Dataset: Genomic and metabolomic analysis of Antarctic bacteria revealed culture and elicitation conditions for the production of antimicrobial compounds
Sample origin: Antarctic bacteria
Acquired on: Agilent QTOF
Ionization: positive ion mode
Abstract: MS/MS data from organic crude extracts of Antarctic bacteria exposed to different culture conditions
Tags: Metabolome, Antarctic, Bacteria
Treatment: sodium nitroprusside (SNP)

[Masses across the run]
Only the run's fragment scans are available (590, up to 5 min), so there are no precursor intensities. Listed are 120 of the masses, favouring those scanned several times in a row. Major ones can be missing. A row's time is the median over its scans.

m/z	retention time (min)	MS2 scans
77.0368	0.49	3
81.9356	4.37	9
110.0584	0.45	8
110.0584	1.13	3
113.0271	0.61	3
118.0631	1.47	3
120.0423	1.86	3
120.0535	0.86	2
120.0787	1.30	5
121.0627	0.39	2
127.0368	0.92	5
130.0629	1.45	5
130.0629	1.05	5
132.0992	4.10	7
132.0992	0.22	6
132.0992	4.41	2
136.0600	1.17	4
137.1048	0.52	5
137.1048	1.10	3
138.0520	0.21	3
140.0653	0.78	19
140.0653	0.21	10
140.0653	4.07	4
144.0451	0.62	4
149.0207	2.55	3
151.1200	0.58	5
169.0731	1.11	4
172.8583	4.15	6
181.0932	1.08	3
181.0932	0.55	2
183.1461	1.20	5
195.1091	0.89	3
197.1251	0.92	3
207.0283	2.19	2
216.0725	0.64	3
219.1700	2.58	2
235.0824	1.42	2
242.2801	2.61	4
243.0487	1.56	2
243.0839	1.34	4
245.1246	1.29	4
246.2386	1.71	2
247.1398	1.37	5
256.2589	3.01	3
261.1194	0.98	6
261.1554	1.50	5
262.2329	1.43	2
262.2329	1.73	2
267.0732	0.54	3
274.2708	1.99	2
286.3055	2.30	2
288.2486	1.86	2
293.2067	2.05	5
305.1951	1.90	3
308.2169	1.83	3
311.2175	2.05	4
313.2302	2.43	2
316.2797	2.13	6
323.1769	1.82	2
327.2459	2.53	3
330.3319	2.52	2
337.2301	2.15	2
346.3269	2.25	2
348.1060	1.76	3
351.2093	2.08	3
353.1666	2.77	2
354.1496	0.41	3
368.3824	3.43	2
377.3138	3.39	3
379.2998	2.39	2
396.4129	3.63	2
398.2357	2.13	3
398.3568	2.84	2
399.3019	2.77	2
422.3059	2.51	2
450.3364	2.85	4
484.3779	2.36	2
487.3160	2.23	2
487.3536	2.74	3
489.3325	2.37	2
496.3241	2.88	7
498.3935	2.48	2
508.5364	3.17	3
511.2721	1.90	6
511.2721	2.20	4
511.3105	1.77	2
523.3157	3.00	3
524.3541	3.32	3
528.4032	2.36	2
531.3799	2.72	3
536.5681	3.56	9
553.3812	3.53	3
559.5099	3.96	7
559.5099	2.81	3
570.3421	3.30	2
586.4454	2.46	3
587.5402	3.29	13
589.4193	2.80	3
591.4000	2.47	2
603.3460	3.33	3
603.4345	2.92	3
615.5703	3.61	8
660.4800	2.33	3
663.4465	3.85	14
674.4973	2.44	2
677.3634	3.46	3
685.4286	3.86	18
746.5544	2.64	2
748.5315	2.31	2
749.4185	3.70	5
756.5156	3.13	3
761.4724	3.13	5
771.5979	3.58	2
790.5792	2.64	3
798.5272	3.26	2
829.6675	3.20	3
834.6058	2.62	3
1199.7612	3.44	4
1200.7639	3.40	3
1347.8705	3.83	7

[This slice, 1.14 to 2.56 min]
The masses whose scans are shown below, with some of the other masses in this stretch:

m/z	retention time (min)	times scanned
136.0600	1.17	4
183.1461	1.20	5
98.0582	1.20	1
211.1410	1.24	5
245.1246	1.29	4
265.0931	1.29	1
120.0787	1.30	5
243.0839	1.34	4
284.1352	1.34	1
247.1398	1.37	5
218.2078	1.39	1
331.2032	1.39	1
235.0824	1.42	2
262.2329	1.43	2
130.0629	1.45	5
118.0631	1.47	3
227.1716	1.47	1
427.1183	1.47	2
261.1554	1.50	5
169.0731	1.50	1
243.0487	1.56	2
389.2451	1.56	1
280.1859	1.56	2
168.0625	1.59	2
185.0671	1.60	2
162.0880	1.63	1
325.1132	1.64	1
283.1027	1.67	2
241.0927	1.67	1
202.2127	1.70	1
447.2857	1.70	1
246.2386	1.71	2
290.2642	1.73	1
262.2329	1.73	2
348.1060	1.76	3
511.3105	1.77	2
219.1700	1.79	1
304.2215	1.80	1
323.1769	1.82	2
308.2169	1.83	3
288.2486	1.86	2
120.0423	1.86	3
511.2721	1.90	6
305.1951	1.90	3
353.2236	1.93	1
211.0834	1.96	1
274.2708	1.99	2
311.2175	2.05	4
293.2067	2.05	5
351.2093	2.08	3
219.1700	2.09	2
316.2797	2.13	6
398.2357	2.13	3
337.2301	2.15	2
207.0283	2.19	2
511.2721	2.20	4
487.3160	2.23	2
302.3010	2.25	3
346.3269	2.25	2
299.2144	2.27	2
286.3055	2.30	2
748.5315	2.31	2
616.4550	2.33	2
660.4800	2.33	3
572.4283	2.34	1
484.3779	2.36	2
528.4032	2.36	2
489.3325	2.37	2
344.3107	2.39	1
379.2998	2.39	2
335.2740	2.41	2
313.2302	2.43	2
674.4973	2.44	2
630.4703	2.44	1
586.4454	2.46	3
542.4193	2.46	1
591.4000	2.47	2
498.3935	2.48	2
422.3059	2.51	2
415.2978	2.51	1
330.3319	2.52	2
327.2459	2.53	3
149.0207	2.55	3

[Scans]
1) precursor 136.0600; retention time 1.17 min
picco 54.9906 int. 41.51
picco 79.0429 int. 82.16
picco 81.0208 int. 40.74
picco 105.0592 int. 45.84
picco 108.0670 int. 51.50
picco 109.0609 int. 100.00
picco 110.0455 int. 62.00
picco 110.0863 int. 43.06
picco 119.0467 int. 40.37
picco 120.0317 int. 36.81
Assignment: Best ion formula, uncertain: C5H6N5+. This scan alone may not settle the call.

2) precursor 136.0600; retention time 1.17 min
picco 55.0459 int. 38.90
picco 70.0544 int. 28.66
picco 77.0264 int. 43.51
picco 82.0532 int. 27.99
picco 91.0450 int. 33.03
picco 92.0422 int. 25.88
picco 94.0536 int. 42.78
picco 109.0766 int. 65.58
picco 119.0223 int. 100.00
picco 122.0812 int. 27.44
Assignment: Best ion formula, uncertain: C5H6N5+. This scan alone may not settle the call.

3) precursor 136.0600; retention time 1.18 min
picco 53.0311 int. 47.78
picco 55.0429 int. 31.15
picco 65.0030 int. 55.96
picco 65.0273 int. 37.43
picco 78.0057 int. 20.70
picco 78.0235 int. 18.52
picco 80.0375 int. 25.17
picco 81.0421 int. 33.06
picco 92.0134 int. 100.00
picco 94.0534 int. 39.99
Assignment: The ion is C5H6N5+. This scan alone may not settle the call. Much of the strong signal is not assigned to this ion.

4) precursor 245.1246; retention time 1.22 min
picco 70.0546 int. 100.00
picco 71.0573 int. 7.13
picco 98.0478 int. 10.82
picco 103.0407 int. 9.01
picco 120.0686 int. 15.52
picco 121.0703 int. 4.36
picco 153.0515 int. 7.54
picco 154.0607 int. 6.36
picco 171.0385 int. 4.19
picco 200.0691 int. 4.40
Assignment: Best ion formula, uncertain: C12H18N2NaO2+. Another ion of the same compound would help confirm this. Much of the strong signal is not assigned to this ion.

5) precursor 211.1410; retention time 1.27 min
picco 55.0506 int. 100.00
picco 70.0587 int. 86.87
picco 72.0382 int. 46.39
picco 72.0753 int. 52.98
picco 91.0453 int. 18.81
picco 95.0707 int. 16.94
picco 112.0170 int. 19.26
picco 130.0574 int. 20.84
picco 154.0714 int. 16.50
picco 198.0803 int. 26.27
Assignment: The ion is C11H19N2O2+. This scan alone may not settle the call. Much of the strong signal is not assigned to this ion.

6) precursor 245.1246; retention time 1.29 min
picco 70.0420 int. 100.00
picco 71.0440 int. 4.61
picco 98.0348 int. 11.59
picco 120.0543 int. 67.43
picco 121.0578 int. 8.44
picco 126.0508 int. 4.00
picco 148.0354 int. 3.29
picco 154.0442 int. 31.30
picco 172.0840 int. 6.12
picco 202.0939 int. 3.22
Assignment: Best ion formula, uncertain: C12H18N2NaO2+. Another ion of the same compound would help confirm this.

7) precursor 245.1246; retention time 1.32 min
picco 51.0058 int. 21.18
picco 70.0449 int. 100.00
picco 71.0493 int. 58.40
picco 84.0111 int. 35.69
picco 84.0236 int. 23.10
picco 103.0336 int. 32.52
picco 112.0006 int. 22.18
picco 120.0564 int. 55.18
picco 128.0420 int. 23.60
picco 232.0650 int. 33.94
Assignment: Best ion formula, uncertain: C12H18N2NaO2+. Another ion of the same compound would help confirm this. Much of the strong signal is not assigned to this ion.

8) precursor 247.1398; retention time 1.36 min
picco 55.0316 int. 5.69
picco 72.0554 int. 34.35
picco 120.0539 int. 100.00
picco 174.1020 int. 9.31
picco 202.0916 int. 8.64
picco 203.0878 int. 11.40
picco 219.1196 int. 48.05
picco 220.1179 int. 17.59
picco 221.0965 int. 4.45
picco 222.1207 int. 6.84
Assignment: Ranked ion formulas (unconfirmed): C9H19N4O4+, score 0.16. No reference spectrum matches.

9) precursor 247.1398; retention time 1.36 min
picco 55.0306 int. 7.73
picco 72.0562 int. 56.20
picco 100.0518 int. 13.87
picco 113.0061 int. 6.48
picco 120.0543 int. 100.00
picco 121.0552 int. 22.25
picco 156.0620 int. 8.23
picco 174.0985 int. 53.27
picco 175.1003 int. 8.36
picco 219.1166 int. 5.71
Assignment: Ranked ion formulas (unconfirmed): C9H19N4O4+, score 0.11. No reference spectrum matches.

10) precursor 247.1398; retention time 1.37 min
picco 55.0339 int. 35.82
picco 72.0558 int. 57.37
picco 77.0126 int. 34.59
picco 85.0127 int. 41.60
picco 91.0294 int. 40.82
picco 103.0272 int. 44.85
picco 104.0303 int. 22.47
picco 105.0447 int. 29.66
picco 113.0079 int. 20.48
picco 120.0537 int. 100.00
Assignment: Ranked ion formulas (unconfirmed): C9H19N4O4+, score 0.11. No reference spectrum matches.

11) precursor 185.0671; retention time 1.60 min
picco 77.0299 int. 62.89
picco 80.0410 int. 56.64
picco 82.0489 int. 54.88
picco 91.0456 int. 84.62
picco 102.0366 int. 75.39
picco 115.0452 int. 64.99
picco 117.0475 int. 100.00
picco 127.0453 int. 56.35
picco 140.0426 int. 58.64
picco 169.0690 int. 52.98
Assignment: No confident formula. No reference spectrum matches.

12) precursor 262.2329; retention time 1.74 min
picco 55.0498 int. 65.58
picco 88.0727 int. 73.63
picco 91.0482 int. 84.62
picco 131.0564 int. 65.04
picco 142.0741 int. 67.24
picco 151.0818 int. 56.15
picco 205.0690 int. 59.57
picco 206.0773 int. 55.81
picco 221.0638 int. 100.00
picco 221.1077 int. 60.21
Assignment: No confident formula. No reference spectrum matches.

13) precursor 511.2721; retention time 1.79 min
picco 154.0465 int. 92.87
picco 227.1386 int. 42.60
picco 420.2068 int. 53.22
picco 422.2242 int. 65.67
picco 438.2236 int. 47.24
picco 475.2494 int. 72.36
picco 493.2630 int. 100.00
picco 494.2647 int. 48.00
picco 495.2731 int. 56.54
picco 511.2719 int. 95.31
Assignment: Neutral losses: H2O to 493.2630, 2 H2O to 475.2494, C3H9NO2 to 420.2068. Ranked ion formulas (unconfirmed): C22H40N4NaO8+, score 0.15. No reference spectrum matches.

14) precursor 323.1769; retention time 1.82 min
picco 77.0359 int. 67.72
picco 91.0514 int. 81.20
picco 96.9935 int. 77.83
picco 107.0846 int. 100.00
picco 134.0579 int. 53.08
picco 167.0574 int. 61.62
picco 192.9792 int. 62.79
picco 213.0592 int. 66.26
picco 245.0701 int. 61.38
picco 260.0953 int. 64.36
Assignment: No confident formula. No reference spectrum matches.

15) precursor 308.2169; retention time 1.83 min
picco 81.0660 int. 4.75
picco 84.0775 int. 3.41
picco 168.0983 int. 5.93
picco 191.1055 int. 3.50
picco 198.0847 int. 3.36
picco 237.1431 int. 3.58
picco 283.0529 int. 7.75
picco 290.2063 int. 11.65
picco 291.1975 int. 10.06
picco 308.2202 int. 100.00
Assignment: Neutral losses: H2O to 290.2063. No confident formula. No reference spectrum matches.

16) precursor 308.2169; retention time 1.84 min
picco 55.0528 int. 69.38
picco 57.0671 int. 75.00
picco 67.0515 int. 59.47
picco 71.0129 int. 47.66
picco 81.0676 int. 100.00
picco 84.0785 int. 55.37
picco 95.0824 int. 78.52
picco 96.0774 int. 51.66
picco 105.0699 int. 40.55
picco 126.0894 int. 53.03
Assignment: Small ions: 105.0699 C8H9+, 71.0129 C3H3O2+, 55.0528 C4H7+. No confident formula. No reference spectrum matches.

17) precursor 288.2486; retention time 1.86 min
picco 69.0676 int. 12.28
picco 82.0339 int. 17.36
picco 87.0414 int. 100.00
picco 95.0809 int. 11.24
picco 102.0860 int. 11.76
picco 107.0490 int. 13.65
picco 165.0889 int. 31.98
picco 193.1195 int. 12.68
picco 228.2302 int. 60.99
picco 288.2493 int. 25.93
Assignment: No confident formula. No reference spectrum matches.

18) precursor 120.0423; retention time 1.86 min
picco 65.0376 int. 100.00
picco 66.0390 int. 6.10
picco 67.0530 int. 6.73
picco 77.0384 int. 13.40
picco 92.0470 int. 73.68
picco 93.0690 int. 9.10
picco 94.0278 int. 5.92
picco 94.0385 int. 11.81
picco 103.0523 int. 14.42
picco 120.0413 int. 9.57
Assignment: Neutral losses: CO to 92.0470. Small ions: 77.0384 C6H5+. No confident formula. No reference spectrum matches.

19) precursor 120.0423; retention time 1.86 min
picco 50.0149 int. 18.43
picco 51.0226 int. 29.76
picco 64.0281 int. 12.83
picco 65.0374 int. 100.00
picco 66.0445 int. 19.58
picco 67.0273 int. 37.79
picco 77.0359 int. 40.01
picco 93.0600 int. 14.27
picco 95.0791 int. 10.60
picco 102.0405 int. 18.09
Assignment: Neutral losses: HNCO to 77.0359. No confident formula. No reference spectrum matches.

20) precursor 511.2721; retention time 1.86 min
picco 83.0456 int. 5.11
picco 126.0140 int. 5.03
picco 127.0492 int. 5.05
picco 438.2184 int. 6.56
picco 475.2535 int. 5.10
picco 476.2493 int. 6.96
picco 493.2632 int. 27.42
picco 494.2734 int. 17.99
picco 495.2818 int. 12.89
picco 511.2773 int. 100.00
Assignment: Neutral losses: H2O to 493.2632, 2 H2O to 475.2535. Ranked ion formulas (unconfirmed): C22H40N4NaO8+, score 0.18; C24H39N4O8+, score 0.11. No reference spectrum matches.

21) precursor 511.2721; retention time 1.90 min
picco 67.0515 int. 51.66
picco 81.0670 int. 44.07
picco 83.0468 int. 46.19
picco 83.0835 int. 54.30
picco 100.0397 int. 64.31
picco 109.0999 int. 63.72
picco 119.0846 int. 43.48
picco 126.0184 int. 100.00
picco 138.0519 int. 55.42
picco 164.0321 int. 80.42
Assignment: Small ions: 126.0184 C5H4NO3+, 100.0397 C4H6NO2+. No confident formula. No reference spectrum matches.

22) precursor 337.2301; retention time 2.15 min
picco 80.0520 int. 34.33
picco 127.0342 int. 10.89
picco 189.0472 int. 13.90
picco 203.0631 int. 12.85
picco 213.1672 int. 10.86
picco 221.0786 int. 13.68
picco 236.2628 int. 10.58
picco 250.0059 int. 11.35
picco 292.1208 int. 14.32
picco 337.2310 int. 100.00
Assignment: No confident formula. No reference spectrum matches.

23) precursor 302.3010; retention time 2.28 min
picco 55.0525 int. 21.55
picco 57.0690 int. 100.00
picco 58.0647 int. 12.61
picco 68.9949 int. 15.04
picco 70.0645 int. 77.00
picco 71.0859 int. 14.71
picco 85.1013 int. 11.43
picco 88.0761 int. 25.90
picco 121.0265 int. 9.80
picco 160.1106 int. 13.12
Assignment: Best ion formula, uncertain: C18H40NO2+. This scan alone may not settle the call.
Ranked candidates: stearic acid, CCCCCCCCCCCCCCCCCC(=O)O as [M+NH4]+, p=0.24; 2,2'-(Tetradecylimino)diethanol, CCCCCCCCCCCCCCN(CCO)CCO as [M+H]+, p=0.14; other, p=0.62

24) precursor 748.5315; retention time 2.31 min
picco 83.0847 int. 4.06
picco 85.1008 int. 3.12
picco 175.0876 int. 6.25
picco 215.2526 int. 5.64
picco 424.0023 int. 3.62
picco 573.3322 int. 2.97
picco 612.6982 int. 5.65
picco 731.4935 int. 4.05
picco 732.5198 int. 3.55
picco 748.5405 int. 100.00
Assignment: Best ion formula, uncertain: C36H78NO14+. This scan alone may not settle the call.

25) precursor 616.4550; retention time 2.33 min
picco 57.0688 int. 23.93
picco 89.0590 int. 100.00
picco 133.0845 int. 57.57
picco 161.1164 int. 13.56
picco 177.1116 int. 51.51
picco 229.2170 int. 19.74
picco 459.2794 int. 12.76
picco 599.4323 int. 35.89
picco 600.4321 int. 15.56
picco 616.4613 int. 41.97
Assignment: Neutral losses: NH3 to 599.4323. C30H66NO11+; most likely C30H62O11 as [M+NH4]+. No structure assigned. This scan alone may not settle the call.
Ranked candidates for C30H62O11 [M+NH4]+: CCCCCCCCCCOCCOCCOCCOCCOCCOCCOCCOCCOCCOCCO, p=0.39; other, p=0.61

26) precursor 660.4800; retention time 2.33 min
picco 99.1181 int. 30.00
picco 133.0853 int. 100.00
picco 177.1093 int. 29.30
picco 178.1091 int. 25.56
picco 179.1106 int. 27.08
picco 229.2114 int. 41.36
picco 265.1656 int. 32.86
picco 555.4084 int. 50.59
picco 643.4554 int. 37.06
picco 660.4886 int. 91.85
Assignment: Neutral losses: NH3 to 643.4554. Best ion formula, uncertain: C32H70NO12+. This scan alone may not settle the call.

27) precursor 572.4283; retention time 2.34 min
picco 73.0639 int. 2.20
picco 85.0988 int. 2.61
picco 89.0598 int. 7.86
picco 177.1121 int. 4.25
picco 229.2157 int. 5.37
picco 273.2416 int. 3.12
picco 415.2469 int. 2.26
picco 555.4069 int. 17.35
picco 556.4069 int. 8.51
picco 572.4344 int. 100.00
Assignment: Best ion formula, uncertain: C28H62NO10+. This scan alone may not settle the call.

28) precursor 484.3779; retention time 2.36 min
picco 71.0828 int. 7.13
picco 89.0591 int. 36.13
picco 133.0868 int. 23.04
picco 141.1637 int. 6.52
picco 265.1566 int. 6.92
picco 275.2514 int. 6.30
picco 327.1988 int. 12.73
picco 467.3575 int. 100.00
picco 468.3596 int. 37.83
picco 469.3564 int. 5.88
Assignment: Peaks explained: 467.3575 C24H51O8+, 327.1988 C14H31O8+, 133.0868 C6H13O3+, 89.0591 C4H9O2+. Tentatively CCCCCCCCCCOCCOCCOCCOCCOCCOCCOCCO or a related isomer (C24H50O8, [M+NH4]+). Class: Organooxygen compounds.

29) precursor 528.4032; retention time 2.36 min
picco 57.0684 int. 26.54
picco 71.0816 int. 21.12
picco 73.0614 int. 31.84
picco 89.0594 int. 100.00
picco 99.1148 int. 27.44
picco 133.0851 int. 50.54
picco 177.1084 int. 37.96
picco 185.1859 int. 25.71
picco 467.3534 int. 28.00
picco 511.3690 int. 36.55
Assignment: Best ion formula, uncertain: C26H58NO9+. This scan alone may not settle the call.

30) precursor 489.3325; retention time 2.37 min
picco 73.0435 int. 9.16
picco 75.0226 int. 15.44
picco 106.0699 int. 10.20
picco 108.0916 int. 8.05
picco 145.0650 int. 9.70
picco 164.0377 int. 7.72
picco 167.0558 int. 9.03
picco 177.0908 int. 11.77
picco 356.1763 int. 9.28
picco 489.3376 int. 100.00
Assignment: Appears at about the same time as scan 28, and together they fit one molecule, C24H50O8, as [M+NH4]+ there and [M+Na]+ here. So this ion is probably C24H50NaO8+.

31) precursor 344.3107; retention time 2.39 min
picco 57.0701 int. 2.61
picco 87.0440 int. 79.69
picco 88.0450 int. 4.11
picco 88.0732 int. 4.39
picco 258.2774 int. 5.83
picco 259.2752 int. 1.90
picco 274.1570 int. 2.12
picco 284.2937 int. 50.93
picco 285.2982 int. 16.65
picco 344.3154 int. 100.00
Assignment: Assigned ions: 284.2937 C18H38NO+, 87.0440 C4H7O2+. C20H42NO3+; most likely C20H41NO3 as [M+H]+. No structure assigned.
Ranked candidates for C20H41NO3 [M+H]+: CCCCCCCCCCCCCCN(CCO)CCOC(C)=O (in silico), p=0.19; other, p=0.81

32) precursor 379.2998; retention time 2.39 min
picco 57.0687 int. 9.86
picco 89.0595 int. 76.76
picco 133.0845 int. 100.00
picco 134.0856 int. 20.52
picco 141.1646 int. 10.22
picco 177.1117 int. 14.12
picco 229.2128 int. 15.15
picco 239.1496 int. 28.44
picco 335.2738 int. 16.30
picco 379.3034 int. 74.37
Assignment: C20H43O6+; most likely C20H42O6 as [M+H]+. No structure assigned. Class: Organooxygen compounds.

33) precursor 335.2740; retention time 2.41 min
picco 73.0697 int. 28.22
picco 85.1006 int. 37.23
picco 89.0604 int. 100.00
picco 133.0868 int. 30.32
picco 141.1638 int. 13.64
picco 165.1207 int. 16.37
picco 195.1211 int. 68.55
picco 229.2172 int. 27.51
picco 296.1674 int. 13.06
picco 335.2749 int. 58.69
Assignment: C18H39O5+; most likely C18H38O5 as [M+H]+. No structure assigned.
Ranked candidates for C18H38O5 [M+H]+: 2-[2-[2-(2-decoxyethoxy)ethoxy]ethoxy]ethanol, CCCCCCCCCCOCCOCCOCCOCCO, p=0.22; 2-[2-[2-[2-(3-methylnonoxy)ethoxy]ethoxy]ethoxy]ethanol, CCCCCCC(C)CCOCCOCCOCCOCCO, p=0.04; other, p=0.74

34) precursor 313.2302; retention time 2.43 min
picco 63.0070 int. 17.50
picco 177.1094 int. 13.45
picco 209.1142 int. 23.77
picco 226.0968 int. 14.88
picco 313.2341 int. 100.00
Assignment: Best ion formula, uncertain: C16H34NaO4+. Another ion of the same compound would help confirm this.

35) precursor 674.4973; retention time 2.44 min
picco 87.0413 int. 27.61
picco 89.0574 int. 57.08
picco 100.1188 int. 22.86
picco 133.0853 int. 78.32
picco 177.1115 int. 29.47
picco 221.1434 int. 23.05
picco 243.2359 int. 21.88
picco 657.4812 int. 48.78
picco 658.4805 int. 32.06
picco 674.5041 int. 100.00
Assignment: C33H72NO12+; most likely C33H68O12 as [M+NH4]+. No structure assigned. Class: Organooxygen compounds. This scan alone may not settle the call.
Ranked candidates for C33H68O12 [M+NH4]+: CCCCCCCCCCCOCCOCCOCCOCCOCCOCCOCCOCCOCCOCCOCCO, p=0.29; other, p=0.71

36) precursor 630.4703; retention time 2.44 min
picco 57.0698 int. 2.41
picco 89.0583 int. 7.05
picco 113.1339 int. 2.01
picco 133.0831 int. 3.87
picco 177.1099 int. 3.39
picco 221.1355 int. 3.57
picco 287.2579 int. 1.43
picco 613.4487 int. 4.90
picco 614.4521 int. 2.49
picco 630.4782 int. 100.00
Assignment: Tentatively CCCCCCCCCCCOCCOCCOCCOCCOCCOCCOCCOCCOCCOCCO or a related isomer (C31H64O11, [M+NH4]+). Class: Organooxygen compounds.

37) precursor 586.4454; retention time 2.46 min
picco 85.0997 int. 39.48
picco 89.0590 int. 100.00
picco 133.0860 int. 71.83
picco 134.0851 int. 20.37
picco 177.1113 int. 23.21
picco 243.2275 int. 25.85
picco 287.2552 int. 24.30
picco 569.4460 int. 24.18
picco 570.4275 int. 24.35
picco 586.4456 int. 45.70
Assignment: Tentatively CCCCCCCCCCCOCCOCCOCCOCCOCCOCCOCCOCCOCCO or a related isomer (C29H60O10, [M+NH4]+).

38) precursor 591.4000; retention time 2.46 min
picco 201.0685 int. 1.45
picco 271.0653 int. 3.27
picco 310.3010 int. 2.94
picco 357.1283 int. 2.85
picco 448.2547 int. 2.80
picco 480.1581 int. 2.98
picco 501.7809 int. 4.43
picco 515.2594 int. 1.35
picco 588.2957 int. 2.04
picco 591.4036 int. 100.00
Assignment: Comes out with scan 37, and the two masses fit one molecule, C29H60O10, as [M+NH4]+ there and [M+Na]+ here. The ion is then C29H60NaO10+.

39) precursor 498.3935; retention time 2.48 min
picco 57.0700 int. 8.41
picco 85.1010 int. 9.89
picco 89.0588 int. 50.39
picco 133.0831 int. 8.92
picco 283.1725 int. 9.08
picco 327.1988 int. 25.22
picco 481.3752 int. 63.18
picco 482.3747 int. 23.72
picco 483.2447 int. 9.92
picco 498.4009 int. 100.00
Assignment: Assigned product ions: 481.3752 C25H53O8+, 327.1988 C14H31O8+, 283.1725 C12H27O7+, 89.0588 C4H9O2+, 85.1010 C6H13+, 57.0700 C4H9+. Tentatively CCCCCCCCCCCOCCOCCOCCOCCOCCOCCOCCO or a related isomer (C25H52O8, [M+NH4]+).

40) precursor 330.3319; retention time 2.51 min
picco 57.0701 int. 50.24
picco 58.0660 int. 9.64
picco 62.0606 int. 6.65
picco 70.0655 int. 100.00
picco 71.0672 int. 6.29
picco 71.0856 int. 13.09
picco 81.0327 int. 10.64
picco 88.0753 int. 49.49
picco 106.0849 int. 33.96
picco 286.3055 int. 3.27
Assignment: The ion is C20H44NO2+. This scan alone may not settle the call.

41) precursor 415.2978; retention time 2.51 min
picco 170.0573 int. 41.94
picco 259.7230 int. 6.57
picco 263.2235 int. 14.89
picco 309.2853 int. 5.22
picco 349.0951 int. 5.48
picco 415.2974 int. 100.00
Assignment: Best ion formula, uncertain: C21H44NaO6+. Another ion of the same compound would help confirm this.

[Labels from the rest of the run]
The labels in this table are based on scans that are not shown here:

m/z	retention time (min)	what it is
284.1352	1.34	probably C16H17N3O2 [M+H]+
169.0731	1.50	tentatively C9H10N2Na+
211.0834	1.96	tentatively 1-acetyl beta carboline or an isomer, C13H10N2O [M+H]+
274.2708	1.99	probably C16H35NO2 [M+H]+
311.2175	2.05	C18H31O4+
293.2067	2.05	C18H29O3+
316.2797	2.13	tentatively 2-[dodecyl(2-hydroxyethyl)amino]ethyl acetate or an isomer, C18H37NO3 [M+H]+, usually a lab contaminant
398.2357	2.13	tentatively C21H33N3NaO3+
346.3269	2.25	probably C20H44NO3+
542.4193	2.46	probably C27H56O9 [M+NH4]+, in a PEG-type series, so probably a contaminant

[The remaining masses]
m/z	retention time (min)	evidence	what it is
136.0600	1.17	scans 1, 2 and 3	tentatively C5H6N5+
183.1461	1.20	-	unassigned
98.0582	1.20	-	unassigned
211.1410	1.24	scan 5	probably C11H19N2O2+ (the spectrum may be mixed)
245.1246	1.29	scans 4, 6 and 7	tentatively C12H18N2NaO2+ (the spectrum may be mixed)
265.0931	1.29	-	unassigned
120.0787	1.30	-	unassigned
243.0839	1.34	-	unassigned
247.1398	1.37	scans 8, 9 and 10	unassigned
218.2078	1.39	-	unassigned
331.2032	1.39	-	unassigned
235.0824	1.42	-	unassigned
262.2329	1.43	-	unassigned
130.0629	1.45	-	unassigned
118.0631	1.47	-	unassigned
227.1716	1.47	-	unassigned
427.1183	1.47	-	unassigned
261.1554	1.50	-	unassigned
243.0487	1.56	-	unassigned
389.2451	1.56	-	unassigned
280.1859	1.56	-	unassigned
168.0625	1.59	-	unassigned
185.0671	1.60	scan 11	unassigned
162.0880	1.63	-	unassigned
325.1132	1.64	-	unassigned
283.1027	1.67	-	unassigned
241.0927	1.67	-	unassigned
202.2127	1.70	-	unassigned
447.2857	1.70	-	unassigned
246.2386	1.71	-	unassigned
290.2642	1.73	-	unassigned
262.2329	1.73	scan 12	unassigned
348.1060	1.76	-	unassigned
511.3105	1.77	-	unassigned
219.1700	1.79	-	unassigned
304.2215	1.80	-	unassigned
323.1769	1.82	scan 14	unassigned
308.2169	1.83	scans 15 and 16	unassigned
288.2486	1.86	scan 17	unassigned
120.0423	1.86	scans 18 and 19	unassigned
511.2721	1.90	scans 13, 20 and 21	unassigned
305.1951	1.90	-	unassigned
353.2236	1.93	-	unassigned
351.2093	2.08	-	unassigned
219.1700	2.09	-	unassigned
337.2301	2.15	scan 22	unassigned
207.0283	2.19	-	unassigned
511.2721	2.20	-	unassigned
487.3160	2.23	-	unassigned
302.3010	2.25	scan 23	tentatively C18H40NO2+
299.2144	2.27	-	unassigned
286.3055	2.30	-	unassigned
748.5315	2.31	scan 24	tentatively C36H78NO14+
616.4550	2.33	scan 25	probably C30H62O11 [M+NH4]+, in a PEG-type series, so probably a contaminant
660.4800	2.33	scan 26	tentatively C32H70NO12+, in a PEG-type series, so probably a contaminant
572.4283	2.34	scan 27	tentatively C28H62NO10+, in a PEG-type series, so probably a contaminant
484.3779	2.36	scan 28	tentatively CCCCCCCCCCOCCOCCOCCOCCOCCOCCOCCO or an isomer, C24H50O8 [M+NH4]+, usually a lab contaminant
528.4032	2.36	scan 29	tentatively C26H58NO9+, in a PEG-type series, so probably a contaminant
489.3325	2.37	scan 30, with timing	probably [M+Na]+ of the molecule that gives 484.3779 (tentatively CCCCCCCCCCOCCOCCOCCOCCOCCOCCOCCO or an isomer), usually a lab contaminant
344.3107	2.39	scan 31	probably C20H41NO3 [M+H]+
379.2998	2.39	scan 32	probably C20H42O6 [M+H]+
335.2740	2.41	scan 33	probably C18H38O5 [M+H]+
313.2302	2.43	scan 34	tentatively C16H34NaO4+
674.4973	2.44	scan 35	probably C33H68O12 [M+NH4]+, in a PEG-type series, so probably a contaminant
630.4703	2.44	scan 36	tentatively CCCCCCCCCCCOCCOCCOCCOCCOCCOCCOCCOCCOCCOCCO or an isomer, C31H64O11 [M+NH4]+, usually a lab contaminant
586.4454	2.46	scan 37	tentatively CCCCCCCCCCCOCCOCCOCCOCCOCCOCCOCCOCCOCCO or an isomer, C29H60O10 [M+NH4]+, usually a lab contaminant
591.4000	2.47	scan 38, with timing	probably [M+Na]+ of the molecule that gives 586.4454 (tentatively CCCCCCCCCCCOCCOCCOCCOCCOCCOCCOCCOCCOCCO or an isomer), usually a lab contaminant
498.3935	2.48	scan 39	tentatively CCCCCCCCCCCOCCOCCOCCOCCOCCOCCOCCO or an isomer, C25H52O8 [M+NH4]+, usually a lab contaminant
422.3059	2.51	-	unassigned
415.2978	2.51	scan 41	tentatively C21H44NaO6+
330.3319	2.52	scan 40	probably C20H44NO2+
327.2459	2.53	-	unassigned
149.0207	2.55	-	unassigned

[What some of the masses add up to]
- At 2.36 min, 2 masses probably come from one molecule, tentatively CCCCCCCCCCOCCOCCOCCOCCOCCOCCOCCO or an isomer (C24H50O8), usually a lab contaminant: 484.3779 [M+NH4]+ and 489.3325 [M+Na]+.
- At 2.46 min, 2 masses probably come from one molecule, tentatively CCCCCCCCCCCOCCOCCOCCOCCOCCOCCOCCOCCOCCO or an isomer (C29H60O10), usually a lab contaminant: 586.4454 [M+NH4]+ and 591.4000 [M+Na]+.